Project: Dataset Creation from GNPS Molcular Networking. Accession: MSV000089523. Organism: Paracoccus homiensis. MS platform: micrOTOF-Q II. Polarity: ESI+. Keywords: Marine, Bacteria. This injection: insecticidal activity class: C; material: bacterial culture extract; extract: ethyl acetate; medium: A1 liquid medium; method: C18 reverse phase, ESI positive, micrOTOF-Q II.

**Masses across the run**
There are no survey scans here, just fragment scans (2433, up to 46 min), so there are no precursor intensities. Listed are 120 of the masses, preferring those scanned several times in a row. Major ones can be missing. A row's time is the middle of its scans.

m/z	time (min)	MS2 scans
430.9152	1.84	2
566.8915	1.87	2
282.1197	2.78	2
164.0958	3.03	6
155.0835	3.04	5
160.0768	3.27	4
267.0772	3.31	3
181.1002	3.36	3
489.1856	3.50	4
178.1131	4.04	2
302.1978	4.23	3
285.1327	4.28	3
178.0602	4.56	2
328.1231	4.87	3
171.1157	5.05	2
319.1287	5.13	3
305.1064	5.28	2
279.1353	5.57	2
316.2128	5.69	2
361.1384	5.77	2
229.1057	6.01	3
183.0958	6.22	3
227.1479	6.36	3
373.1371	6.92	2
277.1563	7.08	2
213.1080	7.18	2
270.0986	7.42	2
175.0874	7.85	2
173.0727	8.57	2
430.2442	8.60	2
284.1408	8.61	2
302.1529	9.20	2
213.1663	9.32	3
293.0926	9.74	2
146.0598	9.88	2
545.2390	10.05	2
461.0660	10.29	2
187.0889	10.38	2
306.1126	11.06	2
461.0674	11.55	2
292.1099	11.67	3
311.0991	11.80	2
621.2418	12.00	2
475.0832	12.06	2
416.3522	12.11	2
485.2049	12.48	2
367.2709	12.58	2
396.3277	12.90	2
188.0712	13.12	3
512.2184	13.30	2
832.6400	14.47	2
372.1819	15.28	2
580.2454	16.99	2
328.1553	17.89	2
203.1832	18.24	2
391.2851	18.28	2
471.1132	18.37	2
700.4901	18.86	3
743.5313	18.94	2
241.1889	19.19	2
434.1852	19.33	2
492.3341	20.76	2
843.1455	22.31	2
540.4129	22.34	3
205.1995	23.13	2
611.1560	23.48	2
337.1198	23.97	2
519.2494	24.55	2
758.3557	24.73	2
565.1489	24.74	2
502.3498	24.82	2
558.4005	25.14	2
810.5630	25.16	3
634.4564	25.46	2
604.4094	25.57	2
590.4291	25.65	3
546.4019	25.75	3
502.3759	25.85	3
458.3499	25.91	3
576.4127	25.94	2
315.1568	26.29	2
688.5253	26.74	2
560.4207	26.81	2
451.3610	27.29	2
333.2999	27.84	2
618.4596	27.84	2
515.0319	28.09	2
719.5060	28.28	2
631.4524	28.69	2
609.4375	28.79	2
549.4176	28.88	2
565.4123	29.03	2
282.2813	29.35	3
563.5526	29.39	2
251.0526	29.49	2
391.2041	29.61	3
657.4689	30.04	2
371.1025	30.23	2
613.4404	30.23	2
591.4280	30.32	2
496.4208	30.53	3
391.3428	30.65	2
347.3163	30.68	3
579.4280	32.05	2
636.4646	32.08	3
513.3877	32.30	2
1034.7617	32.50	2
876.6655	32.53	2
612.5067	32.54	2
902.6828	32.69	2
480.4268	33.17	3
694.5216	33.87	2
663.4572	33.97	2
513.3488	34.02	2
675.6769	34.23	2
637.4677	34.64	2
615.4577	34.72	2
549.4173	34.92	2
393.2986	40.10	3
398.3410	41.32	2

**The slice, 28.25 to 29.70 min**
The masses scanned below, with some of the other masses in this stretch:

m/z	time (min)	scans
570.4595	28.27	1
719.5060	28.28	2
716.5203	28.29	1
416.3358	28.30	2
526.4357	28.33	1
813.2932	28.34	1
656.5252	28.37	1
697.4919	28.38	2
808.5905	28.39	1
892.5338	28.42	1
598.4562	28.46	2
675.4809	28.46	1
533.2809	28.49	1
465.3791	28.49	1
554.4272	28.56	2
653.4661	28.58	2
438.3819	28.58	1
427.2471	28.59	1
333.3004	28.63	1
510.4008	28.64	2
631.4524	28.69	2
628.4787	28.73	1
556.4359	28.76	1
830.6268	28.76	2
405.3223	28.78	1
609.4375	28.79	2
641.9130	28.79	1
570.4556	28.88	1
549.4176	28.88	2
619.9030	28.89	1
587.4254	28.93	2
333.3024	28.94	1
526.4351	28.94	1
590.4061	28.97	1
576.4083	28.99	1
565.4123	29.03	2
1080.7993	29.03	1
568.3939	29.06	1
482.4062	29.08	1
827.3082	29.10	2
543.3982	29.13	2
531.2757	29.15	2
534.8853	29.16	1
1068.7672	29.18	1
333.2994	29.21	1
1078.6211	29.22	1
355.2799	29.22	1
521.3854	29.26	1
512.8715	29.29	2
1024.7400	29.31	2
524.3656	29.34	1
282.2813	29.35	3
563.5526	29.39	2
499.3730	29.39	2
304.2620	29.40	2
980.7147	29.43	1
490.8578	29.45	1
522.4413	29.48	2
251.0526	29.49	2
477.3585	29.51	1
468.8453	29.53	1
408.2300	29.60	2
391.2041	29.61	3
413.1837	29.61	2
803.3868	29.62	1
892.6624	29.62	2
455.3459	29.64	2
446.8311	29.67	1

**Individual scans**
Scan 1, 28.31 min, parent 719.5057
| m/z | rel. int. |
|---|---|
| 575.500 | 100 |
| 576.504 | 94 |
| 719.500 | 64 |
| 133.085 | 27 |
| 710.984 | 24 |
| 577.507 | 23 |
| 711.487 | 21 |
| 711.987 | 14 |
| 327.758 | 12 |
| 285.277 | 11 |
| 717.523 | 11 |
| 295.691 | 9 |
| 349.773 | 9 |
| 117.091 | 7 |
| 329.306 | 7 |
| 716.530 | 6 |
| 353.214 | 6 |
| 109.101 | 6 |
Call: Fragments with one fitting formula: 117.091 C6H13O2+, 109.101 C8H13+.

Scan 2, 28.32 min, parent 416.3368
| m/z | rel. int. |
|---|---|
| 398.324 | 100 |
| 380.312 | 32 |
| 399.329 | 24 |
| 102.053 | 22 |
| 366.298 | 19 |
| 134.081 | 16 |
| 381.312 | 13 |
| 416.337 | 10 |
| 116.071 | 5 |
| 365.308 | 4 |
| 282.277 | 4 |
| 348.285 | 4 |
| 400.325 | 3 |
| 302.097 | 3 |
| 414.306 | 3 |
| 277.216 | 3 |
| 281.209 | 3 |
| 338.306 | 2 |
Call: Precursor loses H2O to 398.324, 2 H2O to 380.312. Candidate ion formulas, none certain: C23H46NO5+ 0.91. If right, neutral C23H45NO5, [M+H]+. Assuming C23H46NO5+: fragment formulas: 398.324 C23H44NO4+, 380.312 C23H42NO3+, 366.298 C22H40NO3+, 282.277 C18H36NO+, 134.081 C5H12NO3+.

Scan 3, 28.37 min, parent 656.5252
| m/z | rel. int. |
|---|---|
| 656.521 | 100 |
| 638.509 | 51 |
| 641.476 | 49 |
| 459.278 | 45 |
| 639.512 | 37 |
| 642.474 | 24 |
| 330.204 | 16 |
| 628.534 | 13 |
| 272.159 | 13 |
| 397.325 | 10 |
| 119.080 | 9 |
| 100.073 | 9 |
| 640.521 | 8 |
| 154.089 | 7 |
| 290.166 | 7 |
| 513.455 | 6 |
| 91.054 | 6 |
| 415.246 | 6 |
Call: Tentative composition C41H70NO5+.

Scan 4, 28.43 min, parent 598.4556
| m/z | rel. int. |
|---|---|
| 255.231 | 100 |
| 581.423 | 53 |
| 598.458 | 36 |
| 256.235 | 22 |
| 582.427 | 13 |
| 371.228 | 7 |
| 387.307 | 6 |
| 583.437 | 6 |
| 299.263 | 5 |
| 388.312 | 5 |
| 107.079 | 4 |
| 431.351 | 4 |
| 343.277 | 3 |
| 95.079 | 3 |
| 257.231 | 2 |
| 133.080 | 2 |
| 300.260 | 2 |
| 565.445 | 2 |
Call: Tentatively CCCCCCCCCCCCCC(=O)OCCOCCOCCOCCOCCOCCOCCOCCO or a related isomer (C30H60O10, [M+NH4]+). Class: Fatty Acyls. This scan alone may not settle the call.
Peak formulas, by exact mass:
  255.231 C16H31O2+
  371.228 C16H35O9+
  581.423 C30H61O10+ (NH3 lost)
Chance of each structure for C30H60O10 [M+NH4]+:
  CCCCCCCCCCCCCC(=O)OCCOCCOCCOCCOCCOCCOCCOCCO 0.34
  not listed 0.66

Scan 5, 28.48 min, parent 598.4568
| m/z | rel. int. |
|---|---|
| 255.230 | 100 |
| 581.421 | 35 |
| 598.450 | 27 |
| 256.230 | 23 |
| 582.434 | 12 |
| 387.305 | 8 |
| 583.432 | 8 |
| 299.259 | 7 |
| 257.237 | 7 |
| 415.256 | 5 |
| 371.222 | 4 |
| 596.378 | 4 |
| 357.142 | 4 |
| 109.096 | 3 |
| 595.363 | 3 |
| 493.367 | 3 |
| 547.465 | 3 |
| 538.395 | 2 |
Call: Tentative composition C30H64NO10+. This scan alone may not settle the call.
Peak formulas, by exact mass:
  255.230 C16H31O2+
  581.421 C30H61O10+ (NH3 lost)
  598.450 precursor
Chance of each structure for C30H60O10 [M+NH4]+:
  CCCCCCCCCCCCCC(=O)OCCOCCOCCOCCOCCOCCOCCOCCO 0.23
  not listed 0.77

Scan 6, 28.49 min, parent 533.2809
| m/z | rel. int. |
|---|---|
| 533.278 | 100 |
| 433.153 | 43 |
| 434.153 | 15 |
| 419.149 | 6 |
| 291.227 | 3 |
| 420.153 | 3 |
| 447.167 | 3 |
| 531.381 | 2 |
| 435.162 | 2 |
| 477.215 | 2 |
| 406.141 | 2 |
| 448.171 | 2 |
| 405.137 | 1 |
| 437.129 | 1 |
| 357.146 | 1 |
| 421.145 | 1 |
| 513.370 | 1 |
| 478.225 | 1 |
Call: C35H37N2O3+; most likely C35H36N2O3 as [M+H]+. No structure assigned.
Peak formulas, by exact mass:
  406.141 C27H20NO3+
  419.149 C28H21NO3+•
  433.153 C28H21N2O3+
  447.167 C29H23N2O3+ (C6H14 lost)
  477.215 C31H29N2O3+ (C4H8 lost)
  533.278 precursor

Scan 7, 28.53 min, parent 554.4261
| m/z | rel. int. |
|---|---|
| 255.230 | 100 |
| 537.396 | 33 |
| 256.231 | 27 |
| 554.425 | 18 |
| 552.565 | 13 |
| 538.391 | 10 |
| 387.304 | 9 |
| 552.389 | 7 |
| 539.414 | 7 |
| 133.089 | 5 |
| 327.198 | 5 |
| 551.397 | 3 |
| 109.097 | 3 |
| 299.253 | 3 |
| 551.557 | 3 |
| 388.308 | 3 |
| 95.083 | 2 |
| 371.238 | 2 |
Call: Tentatively CCCCCCCCCCCCCC(=O)OCCOCCOCCOCCOCCOCCOCCO or a related isomer (C28H56O9, [M+NH4]+). Class: Fatty Acyls.
Peak formulas, by exact mass:
  255.230 C16H31O2+
  327.198 C14H31O8+
  537.396 C28H57O9+ (NH3 lost)
  538.391 C27H56NO9+ (CH4 lost)
  554.425 precursor

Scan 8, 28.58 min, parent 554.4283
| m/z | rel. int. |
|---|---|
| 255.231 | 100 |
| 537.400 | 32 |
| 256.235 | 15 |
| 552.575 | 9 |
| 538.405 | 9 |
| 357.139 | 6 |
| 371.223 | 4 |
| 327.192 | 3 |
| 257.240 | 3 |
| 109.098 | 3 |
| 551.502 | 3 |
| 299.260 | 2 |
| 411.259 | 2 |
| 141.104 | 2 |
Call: Precursor loses NH3 to 537.400. Candidate ion formulas, none certain: C32H57N3NaO3+ 0.12.

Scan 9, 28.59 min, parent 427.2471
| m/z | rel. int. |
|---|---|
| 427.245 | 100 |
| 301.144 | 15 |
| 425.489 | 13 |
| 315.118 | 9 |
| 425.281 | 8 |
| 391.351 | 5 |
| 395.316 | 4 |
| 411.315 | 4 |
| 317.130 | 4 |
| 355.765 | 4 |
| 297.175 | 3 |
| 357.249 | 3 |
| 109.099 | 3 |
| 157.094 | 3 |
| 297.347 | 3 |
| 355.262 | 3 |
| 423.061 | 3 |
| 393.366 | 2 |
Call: Tentative composition C24H36NaO5+.

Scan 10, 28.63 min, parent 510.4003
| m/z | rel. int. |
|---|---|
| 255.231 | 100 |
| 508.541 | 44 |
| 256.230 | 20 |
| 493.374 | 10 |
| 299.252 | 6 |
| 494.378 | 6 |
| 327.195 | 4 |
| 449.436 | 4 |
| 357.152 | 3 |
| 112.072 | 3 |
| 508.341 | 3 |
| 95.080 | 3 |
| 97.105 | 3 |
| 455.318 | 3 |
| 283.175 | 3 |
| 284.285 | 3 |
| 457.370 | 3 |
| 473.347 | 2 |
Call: Tentatively CCCCCCCCCCCCCC(=O)OCCOCCOCCOCCOCCOCCO or a related isomer (C26H52O8, [M+NH4]+). This scan alone may not settle the call.
Peak formulas, by exact mass:
  255.231 C16H31O2+
  493.374 C26H53O8+ (NH3 lost)

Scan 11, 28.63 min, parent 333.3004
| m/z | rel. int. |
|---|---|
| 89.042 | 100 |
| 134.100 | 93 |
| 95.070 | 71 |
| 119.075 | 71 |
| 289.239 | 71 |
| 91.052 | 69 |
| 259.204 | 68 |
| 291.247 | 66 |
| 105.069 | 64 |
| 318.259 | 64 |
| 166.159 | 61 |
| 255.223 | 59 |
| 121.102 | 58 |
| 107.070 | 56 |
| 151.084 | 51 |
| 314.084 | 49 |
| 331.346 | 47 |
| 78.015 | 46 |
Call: Fragments with one fitting formula: 166.159 C11H20N+, 107.070 C4H11O3+, 105.069 C8H9+.

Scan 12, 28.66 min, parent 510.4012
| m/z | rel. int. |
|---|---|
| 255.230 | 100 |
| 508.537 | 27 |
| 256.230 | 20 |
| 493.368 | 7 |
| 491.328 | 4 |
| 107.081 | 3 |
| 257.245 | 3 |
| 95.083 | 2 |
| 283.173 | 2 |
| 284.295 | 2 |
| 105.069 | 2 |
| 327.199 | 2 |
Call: Tentatively CCCCCCCCCCCCCC(=O)OCCOCCOCCOCCOCCOCCO or a related isomer (C26H52O8, [M+NH4]+). Class: Fatty Acyls.
Peak formulas, by exact mass:
  255.230 C16H31O2+
  493.368 C26H53O8+ (NH3 lost)

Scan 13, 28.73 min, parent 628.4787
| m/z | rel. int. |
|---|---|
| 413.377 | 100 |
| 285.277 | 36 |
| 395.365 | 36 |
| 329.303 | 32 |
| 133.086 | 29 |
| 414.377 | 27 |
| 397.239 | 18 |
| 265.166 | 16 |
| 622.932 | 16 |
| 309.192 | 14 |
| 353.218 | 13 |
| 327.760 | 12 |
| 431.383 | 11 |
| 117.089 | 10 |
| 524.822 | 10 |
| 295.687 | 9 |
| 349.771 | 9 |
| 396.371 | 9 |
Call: Tentative composition C35H66NO8+.

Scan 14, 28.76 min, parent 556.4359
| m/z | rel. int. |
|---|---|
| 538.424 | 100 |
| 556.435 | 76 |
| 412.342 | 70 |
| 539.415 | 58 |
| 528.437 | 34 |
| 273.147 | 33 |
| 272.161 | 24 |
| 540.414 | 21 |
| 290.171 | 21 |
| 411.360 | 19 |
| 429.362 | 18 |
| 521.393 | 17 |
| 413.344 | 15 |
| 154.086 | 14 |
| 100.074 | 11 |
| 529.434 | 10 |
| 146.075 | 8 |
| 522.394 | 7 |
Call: Precursor loses H2O to 538.424, CO to 528.437, H2O + NH3 to 521.393.

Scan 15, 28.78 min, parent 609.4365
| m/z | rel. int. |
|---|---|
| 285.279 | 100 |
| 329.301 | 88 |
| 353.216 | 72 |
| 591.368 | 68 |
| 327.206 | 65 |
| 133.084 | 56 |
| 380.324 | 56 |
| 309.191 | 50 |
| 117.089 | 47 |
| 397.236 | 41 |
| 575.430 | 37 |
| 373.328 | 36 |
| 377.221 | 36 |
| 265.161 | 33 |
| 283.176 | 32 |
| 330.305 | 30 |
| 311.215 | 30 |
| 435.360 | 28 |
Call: Reads as siloxane background ion. This scan alone may not settle the call.

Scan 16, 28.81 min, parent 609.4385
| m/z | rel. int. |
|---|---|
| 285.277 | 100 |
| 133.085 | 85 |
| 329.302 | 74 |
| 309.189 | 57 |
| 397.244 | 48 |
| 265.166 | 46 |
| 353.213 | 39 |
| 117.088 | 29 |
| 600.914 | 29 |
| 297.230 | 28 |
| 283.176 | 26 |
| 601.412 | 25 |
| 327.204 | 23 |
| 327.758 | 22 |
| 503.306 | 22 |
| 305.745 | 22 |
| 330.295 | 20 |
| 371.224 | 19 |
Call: Reads as siloxane background ion. This scan alone may not settle the call.

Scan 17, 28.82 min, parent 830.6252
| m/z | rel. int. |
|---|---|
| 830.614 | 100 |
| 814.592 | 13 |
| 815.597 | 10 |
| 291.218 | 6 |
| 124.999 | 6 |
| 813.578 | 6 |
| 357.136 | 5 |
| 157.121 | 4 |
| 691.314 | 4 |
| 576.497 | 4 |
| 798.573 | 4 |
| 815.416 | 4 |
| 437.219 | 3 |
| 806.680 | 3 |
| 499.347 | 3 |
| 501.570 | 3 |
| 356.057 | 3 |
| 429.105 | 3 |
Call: No confident match or formula.

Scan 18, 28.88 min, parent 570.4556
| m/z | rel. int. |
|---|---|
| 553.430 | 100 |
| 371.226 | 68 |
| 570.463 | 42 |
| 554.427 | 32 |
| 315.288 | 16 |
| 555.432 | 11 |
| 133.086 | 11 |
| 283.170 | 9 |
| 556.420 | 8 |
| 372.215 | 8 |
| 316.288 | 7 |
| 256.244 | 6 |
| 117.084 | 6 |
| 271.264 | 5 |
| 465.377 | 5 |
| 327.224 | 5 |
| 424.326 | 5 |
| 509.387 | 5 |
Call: Tentative composition C29H64NO9+. Class: Organooxygen compounds.
Peak formulas, by exact mass:
  133.086 C6H13O3+
  371.226 C16H35O9+
  424.326 C21H46NO7+
  465.377 C25H53O7+
  553.430 C29H61O9+ (NH3 lost)
  554.427 C28H60NO9+ (CH4 lost)

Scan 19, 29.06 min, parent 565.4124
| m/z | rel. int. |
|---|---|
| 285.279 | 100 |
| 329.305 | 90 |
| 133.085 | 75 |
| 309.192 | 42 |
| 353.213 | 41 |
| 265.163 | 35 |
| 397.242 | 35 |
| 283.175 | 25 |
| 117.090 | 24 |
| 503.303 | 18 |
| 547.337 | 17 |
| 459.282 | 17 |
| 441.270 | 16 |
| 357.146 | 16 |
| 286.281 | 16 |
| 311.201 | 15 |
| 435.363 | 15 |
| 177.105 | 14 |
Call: Tentative composition C33H57O7+.
Peak formulas, by exact mass:
  117.090 C6H13O2+
  265.163 C12H25O6+
  283.175 C12H27O7+
  285.279 C18H37O2+
  329.305 C20H41O3+
  435.363 C31H47O+

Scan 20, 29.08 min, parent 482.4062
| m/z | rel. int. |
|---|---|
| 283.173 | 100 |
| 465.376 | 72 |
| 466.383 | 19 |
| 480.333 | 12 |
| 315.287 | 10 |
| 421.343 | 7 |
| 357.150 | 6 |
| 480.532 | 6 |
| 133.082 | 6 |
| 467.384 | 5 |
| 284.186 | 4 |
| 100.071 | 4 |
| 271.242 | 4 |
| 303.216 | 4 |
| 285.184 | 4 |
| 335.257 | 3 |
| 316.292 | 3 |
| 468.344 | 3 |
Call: Tentative composition C25H56NO7+. The call may need more than this one scan.
Peak formulas, by exact mass:
  283.173 C12H27O7+
  465.376 C25H53O7+ (NH3 lost)
Chance of each structure for C25H52O7 [M+NH4]+:
  CCCCCCCCCCCCCOCCOCCOCCOCCOCCOCCO 0.18
  CCCCCCCCCCCC(C)OCCOCCOCCOCCOCCOCCO (in silico) 0.07
  not listed 0.75

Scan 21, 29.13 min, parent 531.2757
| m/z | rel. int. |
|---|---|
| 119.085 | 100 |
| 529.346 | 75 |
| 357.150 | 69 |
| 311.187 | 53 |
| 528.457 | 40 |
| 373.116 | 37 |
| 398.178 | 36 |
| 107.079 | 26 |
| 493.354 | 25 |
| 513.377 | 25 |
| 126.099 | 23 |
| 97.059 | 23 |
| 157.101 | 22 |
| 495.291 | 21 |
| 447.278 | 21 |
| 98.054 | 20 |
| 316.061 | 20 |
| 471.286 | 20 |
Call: Fragments with one fitting formula: 157.101 C12H13+, 119.085 C9H11+.

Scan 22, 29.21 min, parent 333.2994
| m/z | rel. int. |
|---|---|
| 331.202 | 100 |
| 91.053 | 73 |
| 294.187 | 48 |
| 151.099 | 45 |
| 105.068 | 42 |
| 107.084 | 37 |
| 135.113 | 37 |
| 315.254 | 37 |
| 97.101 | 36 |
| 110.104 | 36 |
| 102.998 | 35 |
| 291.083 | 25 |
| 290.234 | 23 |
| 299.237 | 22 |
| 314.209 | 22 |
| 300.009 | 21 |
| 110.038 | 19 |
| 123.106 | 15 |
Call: Fragments with one fitting formula: 107.084 C8H11+, 97.101 C7H13+, 91.053 C7H7+. Often a marker: 91.053 (benzyl or tropylium); isomers are possible.

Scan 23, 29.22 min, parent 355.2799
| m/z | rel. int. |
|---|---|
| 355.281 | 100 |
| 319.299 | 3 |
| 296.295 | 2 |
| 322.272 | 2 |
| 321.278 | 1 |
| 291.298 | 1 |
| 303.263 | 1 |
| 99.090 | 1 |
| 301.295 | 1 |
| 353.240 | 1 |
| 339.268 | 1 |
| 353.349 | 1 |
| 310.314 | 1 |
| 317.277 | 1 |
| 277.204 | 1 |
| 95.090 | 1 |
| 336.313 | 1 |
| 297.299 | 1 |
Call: Fragments with one fitting formula: 99.090 C5H11N2+.

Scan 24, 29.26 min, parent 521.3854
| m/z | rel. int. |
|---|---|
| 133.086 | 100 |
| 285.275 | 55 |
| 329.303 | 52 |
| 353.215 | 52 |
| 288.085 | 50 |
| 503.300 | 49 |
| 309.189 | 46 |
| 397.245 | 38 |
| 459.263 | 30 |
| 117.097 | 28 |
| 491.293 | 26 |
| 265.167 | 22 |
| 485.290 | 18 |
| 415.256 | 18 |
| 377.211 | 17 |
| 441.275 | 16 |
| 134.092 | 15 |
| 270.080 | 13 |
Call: Fragments with one fitting formula: 133.086 C6H13O3+. Often a marker: 133.086 (polyethylene glycol unit); isomers are possible.

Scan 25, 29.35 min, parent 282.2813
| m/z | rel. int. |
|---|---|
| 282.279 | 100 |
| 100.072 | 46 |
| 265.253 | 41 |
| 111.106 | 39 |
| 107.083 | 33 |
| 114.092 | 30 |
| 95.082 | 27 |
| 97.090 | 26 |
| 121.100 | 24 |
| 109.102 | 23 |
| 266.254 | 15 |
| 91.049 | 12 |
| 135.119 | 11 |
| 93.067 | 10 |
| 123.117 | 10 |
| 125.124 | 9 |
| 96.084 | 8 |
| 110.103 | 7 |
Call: Tentative composition C18H36NO+. Possibly formed in the source.

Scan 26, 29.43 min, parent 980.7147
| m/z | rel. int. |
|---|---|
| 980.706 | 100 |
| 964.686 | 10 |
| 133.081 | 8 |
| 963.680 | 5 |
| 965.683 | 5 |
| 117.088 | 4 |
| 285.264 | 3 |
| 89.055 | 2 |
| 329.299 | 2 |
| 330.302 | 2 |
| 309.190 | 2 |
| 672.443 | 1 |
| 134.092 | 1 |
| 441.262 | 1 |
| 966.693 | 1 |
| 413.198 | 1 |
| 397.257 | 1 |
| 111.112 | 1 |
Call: Precursor loses NH3 to 963.680.

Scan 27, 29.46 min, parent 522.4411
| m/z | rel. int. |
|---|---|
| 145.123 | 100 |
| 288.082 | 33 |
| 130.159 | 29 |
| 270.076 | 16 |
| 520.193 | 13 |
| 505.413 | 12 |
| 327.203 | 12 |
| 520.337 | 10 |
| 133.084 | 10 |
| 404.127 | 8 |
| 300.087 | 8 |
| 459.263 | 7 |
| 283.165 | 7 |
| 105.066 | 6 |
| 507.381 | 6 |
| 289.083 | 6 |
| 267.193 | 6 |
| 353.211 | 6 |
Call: Precursor loses NH3 to 505.413. Fragments with one fitting formula: 130.159 C8H20N+.

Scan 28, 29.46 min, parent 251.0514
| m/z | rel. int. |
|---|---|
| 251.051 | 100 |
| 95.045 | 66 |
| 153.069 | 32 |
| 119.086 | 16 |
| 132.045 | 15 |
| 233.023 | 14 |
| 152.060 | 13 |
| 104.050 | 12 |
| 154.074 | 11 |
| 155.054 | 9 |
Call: No confident match or formula.

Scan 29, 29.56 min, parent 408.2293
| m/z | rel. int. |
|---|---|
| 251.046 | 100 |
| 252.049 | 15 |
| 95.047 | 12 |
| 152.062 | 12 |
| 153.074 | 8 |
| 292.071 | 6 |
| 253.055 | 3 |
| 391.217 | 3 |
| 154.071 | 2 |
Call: Tentative composition C22H35NO4P+. This ion alone may not settle the call.
Peak formulas, by exact mass:
  251.046 C12H12O4P+

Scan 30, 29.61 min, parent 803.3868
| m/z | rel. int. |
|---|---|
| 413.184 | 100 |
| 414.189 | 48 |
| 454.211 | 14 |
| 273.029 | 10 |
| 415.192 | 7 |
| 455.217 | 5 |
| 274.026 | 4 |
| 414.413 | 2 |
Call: Tentatively Isodecyl diphenyl phosphate, CC(C)CCCCCCCOP(=O)(Oc1ccccc1)Oc1ccccc1 or a related isomer (C22H31O4P, [2M+Na]+). This ion alone may not settle the call.

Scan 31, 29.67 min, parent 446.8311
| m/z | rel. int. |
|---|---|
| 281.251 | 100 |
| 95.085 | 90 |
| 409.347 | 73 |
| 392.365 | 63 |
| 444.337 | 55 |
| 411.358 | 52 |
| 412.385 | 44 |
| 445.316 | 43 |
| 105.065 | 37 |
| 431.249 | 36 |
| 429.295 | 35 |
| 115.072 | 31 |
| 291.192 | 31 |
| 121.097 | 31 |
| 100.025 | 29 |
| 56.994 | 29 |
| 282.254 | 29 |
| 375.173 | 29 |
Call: Fragments with one fitting formula: 105.065 C3H9N2O2+, 95.085 C7H11+.

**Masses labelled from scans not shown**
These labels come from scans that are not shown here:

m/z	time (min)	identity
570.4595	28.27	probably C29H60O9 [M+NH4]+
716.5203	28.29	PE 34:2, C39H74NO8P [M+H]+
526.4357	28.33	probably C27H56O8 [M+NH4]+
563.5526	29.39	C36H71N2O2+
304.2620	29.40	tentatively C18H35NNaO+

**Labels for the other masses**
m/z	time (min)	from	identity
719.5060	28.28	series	probably an ethoxylated polymer, in a series with steps of C2H4O
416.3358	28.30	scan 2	no label
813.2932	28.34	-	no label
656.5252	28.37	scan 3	tentatively C41H70NO5+
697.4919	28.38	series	probably an ethoxylated polymer, in a series with steps of C2H4O
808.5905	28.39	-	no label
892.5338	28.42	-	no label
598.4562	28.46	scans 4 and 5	tentatively CCCCCCCCCCCCCC(=O)OCCOCCOCCOCCOCCOCCOCCOCCO or an isomer, C30H60O10 [M+NH4]+, usually a lab contaminant
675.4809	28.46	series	probably an ethoxylated polymer, in a series with steps of C2H4O
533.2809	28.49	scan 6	probably C35H36N2O3 [M+H]+
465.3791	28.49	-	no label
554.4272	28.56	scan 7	tentatively CCCCCCCCCCCCCC(=O)OCCOCCOCCOCCOCCOCCOCCO or an isomer, C28H56O9 [M+NH4]+, usually a lab contaminant
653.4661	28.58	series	probably an ethoxylated polymer, in a series with steps of C2H4O
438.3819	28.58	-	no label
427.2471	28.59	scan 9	tentatively C24H36NaO5+
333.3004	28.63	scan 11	no label
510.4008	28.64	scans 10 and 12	tentatively CCCCCCCCCCCCCC(=O)OCCOCCOCCOCCOCCOCCO or an isomer, C26H52O8 [M+NH4]+, usually a lab contaminant
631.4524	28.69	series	probably an ethoxylated polymer, in a series with steps of C2H4O
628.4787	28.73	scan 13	tentatively C35H66NO8+
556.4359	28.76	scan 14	no label
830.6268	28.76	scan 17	no label
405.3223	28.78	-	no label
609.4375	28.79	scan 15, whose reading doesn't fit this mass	probably an ethoxylated polymer, in a series with steps of C2H4O
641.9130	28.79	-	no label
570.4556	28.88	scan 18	tentatively C29H64NO9+
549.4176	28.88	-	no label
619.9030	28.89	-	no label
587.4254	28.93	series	probably an ethoxylated polymer, in a series with steps of C2H4O
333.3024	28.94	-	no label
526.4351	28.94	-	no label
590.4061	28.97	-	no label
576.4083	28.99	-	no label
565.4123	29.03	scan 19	tentatively C33H57O7+, in a PEG-type series, so probably a contaminant
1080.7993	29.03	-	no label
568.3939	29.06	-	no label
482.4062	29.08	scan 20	tentatively C25H56NO7+
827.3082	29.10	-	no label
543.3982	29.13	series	probably an ethoxylated polymer, in a series with steps of C2H4O
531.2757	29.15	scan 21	no label
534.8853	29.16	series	probably an ethoxylated polymer, in a series with steps of C2H4O
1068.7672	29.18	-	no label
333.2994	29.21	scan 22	no label
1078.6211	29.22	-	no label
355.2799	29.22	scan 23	no label
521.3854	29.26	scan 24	no label
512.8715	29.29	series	probably an ethoxylated polymer, in a series with steps of C2H4O
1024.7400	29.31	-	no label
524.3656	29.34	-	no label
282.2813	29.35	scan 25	tentatively C18H36NO+
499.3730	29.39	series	probably an ethoxylated polymer, in a series with steps of C2H4O
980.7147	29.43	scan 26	no label
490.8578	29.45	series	probably an ethoxylated polymer, in a series with steps of C2H4O
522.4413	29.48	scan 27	no label
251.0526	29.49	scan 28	no label
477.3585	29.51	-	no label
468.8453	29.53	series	probably an ethoxylated polymer, in a series with steps of C2H4O
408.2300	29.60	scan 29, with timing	probably [M+NH4]+ of the molecule that gives 803.3868 (tentatively Isodecyl diphenyl phosphate or an isomer), usually a lab contaminant
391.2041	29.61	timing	probably [M+H]+ of the molecule that gives 803.3868 (tentatively Isodecyl diphenyl phosphate or an isomer), usually a lab contaminant
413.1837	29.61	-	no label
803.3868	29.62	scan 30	tentatively Isodecyl diphenyl phosphate or an isomer, C22H31O4P [2M+Na]+, usually a lab contaminant
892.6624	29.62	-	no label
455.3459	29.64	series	probably an ethoxylated polymer, in a series with steps of C2H4O
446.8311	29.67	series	probably an ethoxylated polymer, in a series with steps of C2H4O

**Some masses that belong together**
- At 29.62 min, 3 masses probably come from one molecule, tentatively Isodecyl diphenyl phosphate or an isomer (C22H31O4P), usually a lab contaminant: 803.3868 [2M+Na]+, 391.2041 [M+H]+ and 408.2300 [M+NH4]+.